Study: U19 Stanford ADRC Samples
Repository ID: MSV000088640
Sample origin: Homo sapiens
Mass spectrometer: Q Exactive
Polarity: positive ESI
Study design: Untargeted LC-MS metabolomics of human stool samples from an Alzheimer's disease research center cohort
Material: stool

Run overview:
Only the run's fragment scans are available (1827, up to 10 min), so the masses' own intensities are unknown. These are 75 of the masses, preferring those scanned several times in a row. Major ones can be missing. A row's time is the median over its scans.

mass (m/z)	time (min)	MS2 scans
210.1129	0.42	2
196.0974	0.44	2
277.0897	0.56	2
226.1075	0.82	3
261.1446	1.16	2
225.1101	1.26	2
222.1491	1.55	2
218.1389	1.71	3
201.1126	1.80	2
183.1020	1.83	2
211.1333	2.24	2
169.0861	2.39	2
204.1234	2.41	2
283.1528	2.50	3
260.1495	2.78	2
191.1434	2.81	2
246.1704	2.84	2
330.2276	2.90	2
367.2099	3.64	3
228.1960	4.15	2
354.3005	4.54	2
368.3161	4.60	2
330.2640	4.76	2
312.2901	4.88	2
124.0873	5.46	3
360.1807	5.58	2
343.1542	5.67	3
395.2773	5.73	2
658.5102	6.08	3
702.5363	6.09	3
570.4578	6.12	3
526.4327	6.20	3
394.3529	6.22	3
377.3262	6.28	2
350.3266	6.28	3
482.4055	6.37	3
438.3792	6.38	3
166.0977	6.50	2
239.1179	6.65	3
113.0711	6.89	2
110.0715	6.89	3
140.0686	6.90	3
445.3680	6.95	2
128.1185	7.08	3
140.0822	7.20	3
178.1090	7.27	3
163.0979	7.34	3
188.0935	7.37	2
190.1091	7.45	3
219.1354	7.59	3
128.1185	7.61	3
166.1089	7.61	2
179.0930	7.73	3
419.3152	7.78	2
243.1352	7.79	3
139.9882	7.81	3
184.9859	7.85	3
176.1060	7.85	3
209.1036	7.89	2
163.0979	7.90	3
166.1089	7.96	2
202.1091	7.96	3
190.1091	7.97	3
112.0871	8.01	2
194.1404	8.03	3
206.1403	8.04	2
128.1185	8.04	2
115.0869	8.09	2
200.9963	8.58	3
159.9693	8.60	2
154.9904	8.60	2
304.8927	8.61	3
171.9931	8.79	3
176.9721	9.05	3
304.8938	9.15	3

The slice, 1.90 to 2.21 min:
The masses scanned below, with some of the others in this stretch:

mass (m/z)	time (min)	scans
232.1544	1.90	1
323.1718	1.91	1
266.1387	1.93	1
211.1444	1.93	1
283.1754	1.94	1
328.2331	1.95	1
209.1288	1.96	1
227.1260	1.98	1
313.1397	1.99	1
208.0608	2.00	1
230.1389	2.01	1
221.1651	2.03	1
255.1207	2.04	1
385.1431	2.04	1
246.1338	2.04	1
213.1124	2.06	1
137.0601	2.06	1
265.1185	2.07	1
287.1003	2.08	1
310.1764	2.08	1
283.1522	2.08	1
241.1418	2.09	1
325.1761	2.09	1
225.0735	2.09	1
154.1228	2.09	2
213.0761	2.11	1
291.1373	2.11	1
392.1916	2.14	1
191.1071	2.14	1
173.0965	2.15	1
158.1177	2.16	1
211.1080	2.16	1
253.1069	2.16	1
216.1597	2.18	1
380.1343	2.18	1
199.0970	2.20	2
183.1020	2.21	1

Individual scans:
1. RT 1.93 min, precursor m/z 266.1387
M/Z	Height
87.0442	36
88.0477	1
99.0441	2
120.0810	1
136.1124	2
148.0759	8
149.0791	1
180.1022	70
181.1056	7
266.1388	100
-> The ion is C14H20NO4+. Confidence 0.99.
Peaks: 266.1388 precursor; 180.1022 C10H14NO2+; 148.0759 C9H10NO+; 87.0442 C4H7O2+

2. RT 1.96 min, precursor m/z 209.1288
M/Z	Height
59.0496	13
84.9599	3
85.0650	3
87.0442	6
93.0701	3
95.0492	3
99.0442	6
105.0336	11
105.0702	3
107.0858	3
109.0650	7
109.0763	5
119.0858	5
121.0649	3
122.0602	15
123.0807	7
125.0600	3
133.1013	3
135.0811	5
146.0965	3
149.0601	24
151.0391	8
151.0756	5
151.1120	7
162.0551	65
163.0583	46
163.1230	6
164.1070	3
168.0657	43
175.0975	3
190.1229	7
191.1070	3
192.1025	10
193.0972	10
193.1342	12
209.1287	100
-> The ion is C11H17N2O2+. A better scan would help confirm this.

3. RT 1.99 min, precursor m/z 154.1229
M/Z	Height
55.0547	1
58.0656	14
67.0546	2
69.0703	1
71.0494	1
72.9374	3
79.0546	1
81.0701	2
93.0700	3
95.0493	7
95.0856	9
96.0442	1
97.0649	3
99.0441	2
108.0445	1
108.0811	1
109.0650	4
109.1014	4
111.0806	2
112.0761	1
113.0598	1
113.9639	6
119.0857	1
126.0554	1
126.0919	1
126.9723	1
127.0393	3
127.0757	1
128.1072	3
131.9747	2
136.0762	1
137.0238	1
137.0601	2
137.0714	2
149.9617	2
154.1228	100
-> The ion is C9H16NO+. Confidence 0.97.
Peaks: 154.1228 precursor; 128.1072 C7H14NO+; 126.0919 C7H12NO+; 119.0857 C9H11+; 112.0761 C6H10NO+; 111.0806 C7H11O+; 109.1014 C8H13+; 109.0650 C7H9O+; 108.0811 C7H10N+; 97.0649 C6H9O+; 96.0442 C5H6NO+; 95.0856 C7H11+; 95.0493 C6H7O+; 93.0700 C7H9+; 81.0701 C6H9+; 79.0546 C6H7+; 71.0494 C4H7O+; 69.0703 C5H9+; 67.0546 C5H7+; 58.0656 C3H8N+; 55.0547 C4H7+

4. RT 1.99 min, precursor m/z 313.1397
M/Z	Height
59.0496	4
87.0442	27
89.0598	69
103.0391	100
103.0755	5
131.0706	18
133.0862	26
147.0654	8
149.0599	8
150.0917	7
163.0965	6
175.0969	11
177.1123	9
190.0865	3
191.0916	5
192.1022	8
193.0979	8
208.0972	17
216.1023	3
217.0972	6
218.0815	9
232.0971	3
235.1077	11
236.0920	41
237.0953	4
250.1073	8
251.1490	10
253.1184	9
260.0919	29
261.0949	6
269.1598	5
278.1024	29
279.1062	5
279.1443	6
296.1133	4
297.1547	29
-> The ion is C14H21N2O6+. Confidence 0.99.
Peaks: 278.1024 C14H16NO5+; 260.0919 C14H14NO4+; 253.1184 C12H17N2O4+; 250.1073 C13H16NO4+; 236.0920 C12H14NO4+; 235.1077 C12H15N2O3+; 218.0815 C12H12NO3+; 217.0972 C12H13N2O2+; 208.0972 C11H14NO3+; 193.0979 C10H13N2O2+; 192.1022 C11H14NO2+; 191.0916 C8H15O5+; 177.1123 C8H17O4+; 175.0969 C8H15O4+; 163.0965 C7H15O4+; 150.0917 C9H12NO+; 149.0599 C9H9O2+; 147.0654 C6H11O4+; 133.0862 C6H13O3+; 131.0706 C6H11O3+; 103.0755 C5H11O2+; 103.0391 C4H7O3+; 89.0598 C4H9O2+; 87.0442 C4H7O2+; 59.0496 C3H7O+

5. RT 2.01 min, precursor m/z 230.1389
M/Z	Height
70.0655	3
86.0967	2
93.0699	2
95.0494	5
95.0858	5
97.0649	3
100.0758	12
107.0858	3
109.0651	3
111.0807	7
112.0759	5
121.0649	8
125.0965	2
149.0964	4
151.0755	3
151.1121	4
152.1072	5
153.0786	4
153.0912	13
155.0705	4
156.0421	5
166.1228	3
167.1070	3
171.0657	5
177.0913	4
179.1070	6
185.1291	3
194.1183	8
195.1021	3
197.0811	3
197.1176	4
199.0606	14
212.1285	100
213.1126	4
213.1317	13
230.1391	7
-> The ion is C11H20NO4+. A better scan would help confirm this. Confidence 0.96.
Peaks: 230.1391 precursor; 213.1126 C11H17O4+; 212.1285 C11H18NO3+; 194.1183 C11H16NO2+; 171.0657 C8H11O4+; 153.0912 C9H13O2+; 152.1072 C9H14NO+; 149.0964 C10H13O+; 121.0649 C8H9O+; 112.0759 C6H10NO+; 111.0807 C7H11O+; 100.0758 C5H10NO+; 95.0858 C7H11+; 95.0494 C6H7O+

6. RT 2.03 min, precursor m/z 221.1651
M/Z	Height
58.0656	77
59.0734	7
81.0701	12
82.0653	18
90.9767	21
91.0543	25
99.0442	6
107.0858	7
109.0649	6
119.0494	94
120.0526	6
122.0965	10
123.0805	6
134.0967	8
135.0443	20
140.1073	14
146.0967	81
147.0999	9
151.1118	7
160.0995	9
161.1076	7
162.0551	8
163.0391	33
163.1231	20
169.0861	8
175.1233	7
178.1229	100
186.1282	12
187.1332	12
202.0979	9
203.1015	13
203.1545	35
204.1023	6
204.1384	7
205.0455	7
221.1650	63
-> Ion C13H21N2O+, likely [M+H]+ of C13H20N2O; structure open. Confidence 0.81.
Peaks: 221.1650 precursor; 204.1384 C13H18NO+; 203.1545 C13H19N2+; 186.1282 C13H16N+; 178.1229 C11H16NO+; 175.1233 C11H15N2+; 163.1231 C10H15N2+; 161.1076 C10H13N2+; 151.1118 C10H15O+; 146.0967 C10H12N+; 140.1073 C8H14NO+; 134.0967 C9H12N+; 123.0805 C8H11O+; 122.0965 C8H12N+; 119.0494 C8H7O+; 109.0649 C7H9O+; 107.0858 C8H11+; 91.0543 C7H7+; 82.0653 C5H8N+; 81.0701 C6H9+; 58.0656 C3H8N+

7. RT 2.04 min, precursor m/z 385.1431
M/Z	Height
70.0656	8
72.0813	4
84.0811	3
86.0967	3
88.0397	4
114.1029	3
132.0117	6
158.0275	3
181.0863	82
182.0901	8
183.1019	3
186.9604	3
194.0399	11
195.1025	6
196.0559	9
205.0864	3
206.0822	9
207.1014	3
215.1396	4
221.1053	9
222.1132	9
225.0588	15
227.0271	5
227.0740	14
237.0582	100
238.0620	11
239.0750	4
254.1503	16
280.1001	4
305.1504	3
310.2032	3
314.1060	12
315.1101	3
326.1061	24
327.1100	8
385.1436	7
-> Ion C17H25N2O6S+, likely [M+H]+ of C17H24N2O6S; structure open. Confidence 0.71.
Peaks: 385.1436 precursor; 326.1061 C15H20NO5S+; 314.1060 C14H20NO5S+; 237.0582 C12H13O3S+; 227.0740 C11H15O3S+; 225.0588 C11H13O3S+; 222.1132 C12H16NO3+; 215.1396 C10H19N2O3+; 206.0822 C11H12NO3+; 195.1025 C11H15O3+; 194.0399 C10H10O2S+•; 181.0863 C10H13O3+; 132.0117 C4H6NO2S+; 70.0656 C4H8N+

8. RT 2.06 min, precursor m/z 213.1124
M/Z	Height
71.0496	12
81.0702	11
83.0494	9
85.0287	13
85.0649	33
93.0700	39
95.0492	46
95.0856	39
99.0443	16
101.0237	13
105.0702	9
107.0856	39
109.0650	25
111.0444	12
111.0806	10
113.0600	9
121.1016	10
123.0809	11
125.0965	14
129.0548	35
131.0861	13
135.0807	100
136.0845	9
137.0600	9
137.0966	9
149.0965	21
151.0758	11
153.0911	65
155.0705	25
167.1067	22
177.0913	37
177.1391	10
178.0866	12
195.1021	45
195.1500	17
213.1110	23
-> The ion is C11H17O4+. Confidence 1.00.
Peaks: 213.1110 precursor; 195.1021 C11H15O3+; 177.0913 C11H13O2+; 167.1067 C10H15O2+; 155.0705 C8H11O3+; 153.0911 C9H13O2+; 151.0758 C9H11O2+; 149.0965 C10H13O+; 137.0966 C9H13O+; 137.0600 C8H9O2+; 135.0807 C9H11O+; 131.0861 C10H11+; 129.0548 C6H9O3+; 125.0965 C8H13O+; 123.0809 C8H11O+; 121.1016 C9H13+; 113.0600 C6H9O2+; 111.0806 C7H11O+; 111.0444 C6H7O2+; 109.0650 C7H9O+; 107.0856 C8H11+; 105.0702 C8H9+; 101.0237 C4H5O3+; 99.0443 C5H7O2+; 95.0856 C7H11+; 95.0492 C6H7O+; 93.0700 C7H9+; 85.0649 C5H9O+; 85.0287 C4H5O2+; 83.0494 C5H7O+; 81.0702 C6H9+; 71.0496 C4H7O+

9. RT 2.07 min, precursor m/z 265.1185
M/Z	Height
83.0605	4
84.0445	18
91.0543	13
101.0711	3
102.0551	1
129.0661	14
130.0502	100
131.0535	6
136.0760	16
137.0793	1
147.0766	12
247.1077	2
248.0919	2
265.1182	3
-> [M+H]+, C13H16N2O4, NC(=O)CCC(NC(=O)Cc1ccccc1)C(=O)O, Phenylacetylglutamine [level 2]. Class: Carboxylic acids and derivatives.
Peaks: 265.1182 precursor; 248.0919 C13H14NO4+; 247.1077 C13H15N2O3+; 147.0766 C5H11N2O3+ (*NC(CCC(N)=O)C(=O)O); 136.0760 C8H10NO+ (*NC(=O)Cc1ccccc1); 130.0502 C5H8NO3+ (*C(CCC(N)=O)C(=O)O); 129.0661 C5H9N2O2+; 102.0551 C4H8NO2+; 101.0711 C4H9N2O+; 91.0543 C7H7+ benzyl/tropylium; 84.0445 C4H6NO+; 83.0605 C4H7N2+

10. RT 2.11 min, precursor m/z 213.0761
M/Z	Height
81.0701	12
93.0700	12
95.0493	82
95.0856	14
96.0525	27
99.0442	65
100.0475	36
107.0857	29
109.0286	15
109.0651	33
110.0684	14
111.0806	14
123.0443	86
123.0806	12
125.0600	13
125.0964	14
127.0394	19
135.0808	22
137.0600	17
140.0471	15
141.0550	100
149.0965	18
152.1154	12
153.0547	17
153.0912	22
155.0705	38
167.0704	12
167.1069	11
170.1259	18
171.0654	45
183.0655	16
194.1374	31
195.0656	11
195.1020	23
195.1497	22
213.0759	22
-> Ion C10H13O5+, likely [M+H]+ of C10H12O5; structure open. Confidence 0.84.
Peaks: 213.0759 precursor; 195.0656 C10H11O4+; 183.0655 C9H11O4+; 171.0654 C8H11O4+; 167.0704 C9H11O3+; 155.0705 C8H11O3+; 153.0547 C8H9O3+; 141.0550 C7H9O3+; 140.0471 C7H8O3+•; 137.0600 C8H9O2+; 135.0808 C9H11O+; 127.0394 C6H7O3+; 125.0964 C8H13O+; 125.0600 C7H9O2+; 123.0806 C8H11O+; 123.0443 C7H7O2+; 111.0806 C7H11O+; 109.0651 C7H9O+; 109.0286 C6H5O2+; 107.0857 C8H11+; 99.0442 C5H7O2+; 95.0856 C7H11+; 95.0493 C6H7O+; 93.0700 C7H9+; 81.0701 C6H9+
Candidates for C10H12O5 [M+H]+, with the chance of each: (4-hydroxy-3-methoxyphenyl) 2-hydroxypropanoate, COc1cc(OC(=O)C(C)O)ccc1O: 0.15; Danielone, COc1cc(C(=O)CO)cc(OC)c1O: 0.11; none of these: 0.74

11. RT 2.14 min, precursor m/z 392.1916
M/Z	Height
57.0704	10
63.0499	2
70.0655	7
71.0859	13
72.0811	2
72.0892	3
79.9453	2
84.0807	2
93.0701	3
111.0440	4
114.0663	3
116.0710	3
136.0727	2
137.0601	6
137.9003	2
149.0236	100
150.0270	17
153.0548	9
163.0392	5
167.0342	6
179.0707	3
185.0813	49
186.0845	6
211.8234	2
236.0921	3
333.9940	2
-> Best ion formula, uncertain: C17H30NO9+. Confidence 0.60.
Peaks: 185.0813 C9H13O4+; 167.0342 C8H7O4+; 163.0392 C9H7O3+; 153.0548 C8H9O3+; 149.0236 C8H5O3+; 137.0601 C8H9O2+; 71.0859 C5H11+; 57.0704 C4H9+

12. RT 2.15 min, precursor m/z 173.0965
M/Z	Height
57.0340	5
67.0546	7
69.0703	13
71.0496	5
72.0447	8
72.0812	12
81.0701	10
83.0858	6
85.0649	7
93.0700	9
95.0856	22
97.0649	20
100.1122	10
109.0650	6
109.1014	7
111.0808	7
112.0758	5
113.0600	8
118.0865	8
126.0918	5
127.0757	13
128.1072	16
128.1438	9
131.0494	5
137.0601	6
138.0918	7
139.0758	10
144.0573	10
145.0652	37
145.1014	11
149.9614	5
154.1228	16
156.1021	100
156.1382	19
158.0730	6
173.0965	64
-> The ion is C12H13O+. This ion alone may not settle the call.

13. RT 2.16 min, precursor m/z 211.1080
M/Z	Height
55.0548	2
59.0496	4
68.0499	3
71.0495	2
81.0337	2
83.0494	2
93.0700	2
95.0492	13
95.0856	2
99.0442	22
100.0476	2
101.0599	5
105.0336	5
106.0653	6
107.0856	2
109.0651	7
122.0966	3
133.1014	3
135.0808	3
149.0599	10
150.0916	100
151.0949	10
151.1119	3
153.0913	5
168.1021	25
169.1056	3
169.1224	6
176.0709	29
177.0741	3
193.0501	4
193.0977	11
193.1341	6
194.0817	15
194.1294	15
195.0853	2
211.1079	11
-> The ion is C10H15N2O3+. Confidence 1.00.
Peaks: 211.1079 precursor; 194.0817 C10H12NO3+; 193.0977 C10H13N2O2+; 176.0709 C10H10NO2+; 168.1021 C9H14NO2+; 153.0913 C9H13O2+; 150.0916 C9H12NO+; 149.0599 C9H9O2+; 109.0651 C7H9O+; 106.0653 C7H8N+; 105.0336 C7H5O+; 101.0599 C5H9O2+; 99.0442 C5H7O2+; 95.0492 C6H7O+; 59.0496 C3H7O+

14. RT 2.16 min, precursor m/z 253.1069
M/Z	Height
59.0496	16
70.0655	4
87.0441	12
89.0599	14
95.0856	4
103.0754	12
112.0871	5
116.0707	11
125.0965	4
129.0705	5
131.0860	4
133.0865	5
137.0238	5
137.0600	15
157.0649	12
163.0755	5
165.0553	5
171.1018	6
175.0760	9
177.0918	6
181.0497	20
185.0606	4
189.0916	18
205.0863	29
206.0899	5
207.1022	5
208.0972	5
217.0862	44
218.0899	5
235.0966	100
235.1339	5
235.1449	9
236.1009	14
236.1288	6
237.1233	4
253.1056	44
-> Ion C13H17O5+, likely [M+H]+ of C13H16O5; structure open. Confidence 0.98.
Peaks: 253.1056 precursor; 235.0966 C13H15O4+; 217.0862 C13H13O3+; 207.1022 C12H15O3+; 205.0863 C12H13O3+; 189.0916 C12H13O2+; 185.0606 C12H9O2+; 181.0497 C9H9O4+; 177.0918 C11H13O2+; 175.0760 C11H11O2+; 171.1018 C9H15O3+; 165.0553 C9H9O3+; 163.0755 C10H11O2+; 157.0649 C11H9O+; 137.0600 C8H9O2+; 137.0238 C7H5O3+; 133.0865 C6H13O3+; 131.0860 C10H11+; 129.0705 C10H9+; 103.0754 C5H11O2+; 89.0599 C4H9O2+; 87.0441 C4H7O2+; 59.0496 C3H7O+

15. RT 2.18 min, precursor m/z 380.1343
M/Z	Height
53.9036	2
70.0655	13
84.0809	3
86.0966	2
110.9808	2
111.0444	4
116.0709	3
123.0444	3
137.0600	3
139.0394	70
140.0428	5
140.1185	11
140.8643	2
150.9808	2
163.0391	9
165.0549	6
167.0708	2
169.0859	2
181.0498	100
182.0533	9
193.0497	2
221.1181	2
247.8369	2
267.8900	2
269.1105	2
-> Ion C18H22NO8+, likely [M+NH4]+ of C18H18O8; structure open. Confidence 0.96.
Peaks: 181.0498 C9H9O4+; 165.0549 C9H9O3+; 163.0391 C9H7O3+; 139.0394 C7H7O3+

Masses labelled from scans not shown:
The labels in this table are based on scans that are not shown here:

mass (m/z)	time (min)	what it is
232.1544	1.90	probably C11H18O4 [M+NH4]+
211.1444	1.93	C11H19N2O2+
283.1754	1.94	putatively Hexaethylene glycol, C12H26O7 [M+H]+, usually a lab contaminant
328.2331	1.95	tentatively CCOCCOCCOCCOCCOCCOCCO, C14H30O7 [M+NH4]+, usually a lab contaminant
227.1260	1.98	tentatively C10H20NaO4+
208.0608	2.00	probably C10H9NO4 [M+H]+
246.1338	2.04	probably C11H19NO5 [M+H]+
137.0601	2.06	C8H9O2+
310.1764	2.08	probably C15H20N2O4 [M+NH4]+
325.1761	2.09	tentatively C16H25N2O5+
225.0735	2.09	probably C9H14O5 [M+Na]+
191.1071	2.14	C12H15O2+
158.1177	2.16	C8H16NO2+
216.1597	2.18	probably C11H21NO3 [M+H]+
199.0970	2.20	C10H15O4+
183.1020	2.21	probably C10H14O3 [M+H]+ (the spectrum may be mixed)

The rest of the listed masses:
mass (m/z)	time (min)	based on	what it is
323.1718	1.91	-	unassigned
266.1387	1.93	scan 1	C14H20NO4+
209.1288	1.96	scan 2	probably C11H17N2O2+
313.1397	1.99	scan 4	C14H21N2O6+
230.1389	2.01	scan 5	probably C11H20NO4+
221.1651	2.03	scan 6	probably C13H20N2O [M+H]+
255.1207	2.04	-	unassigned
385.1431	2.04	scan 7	probably C17H24N2O6S [M+H]+
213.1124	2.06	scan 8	C11H17O4+
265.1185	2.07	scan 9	putatively Phenylacetylglutamine, C13H16N2O4 [M+H]+
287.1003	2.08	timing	probably [M+Na]+ of the molecule that gives 265.1185 (putatively Phenylacetylglutamine)
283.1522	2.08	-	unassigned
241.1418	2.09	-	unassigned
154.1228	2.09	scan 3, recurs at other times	C9H16NO+ (perhaps background, or a peak's tail)
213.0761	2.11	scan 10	probably C10H12O5 [M+H]+
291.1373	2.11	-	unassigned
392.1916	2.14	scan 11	tentatively C17H30NO9+
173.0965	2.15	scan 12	probably C12H13O+
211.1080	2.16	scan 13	C10H15N2O3+
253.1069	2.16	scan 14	probably C13H16O5 [M+H]+
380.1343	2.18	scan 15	probably C18H18O8 [M+NH4]+

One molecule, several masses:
- At 2.07 min, 2 masses probably come from one molecule, putatively Phenylacetylglutamine (C13H16N2O4): 265.1185 [M+H]+ and 287.1003 [M+Na]+.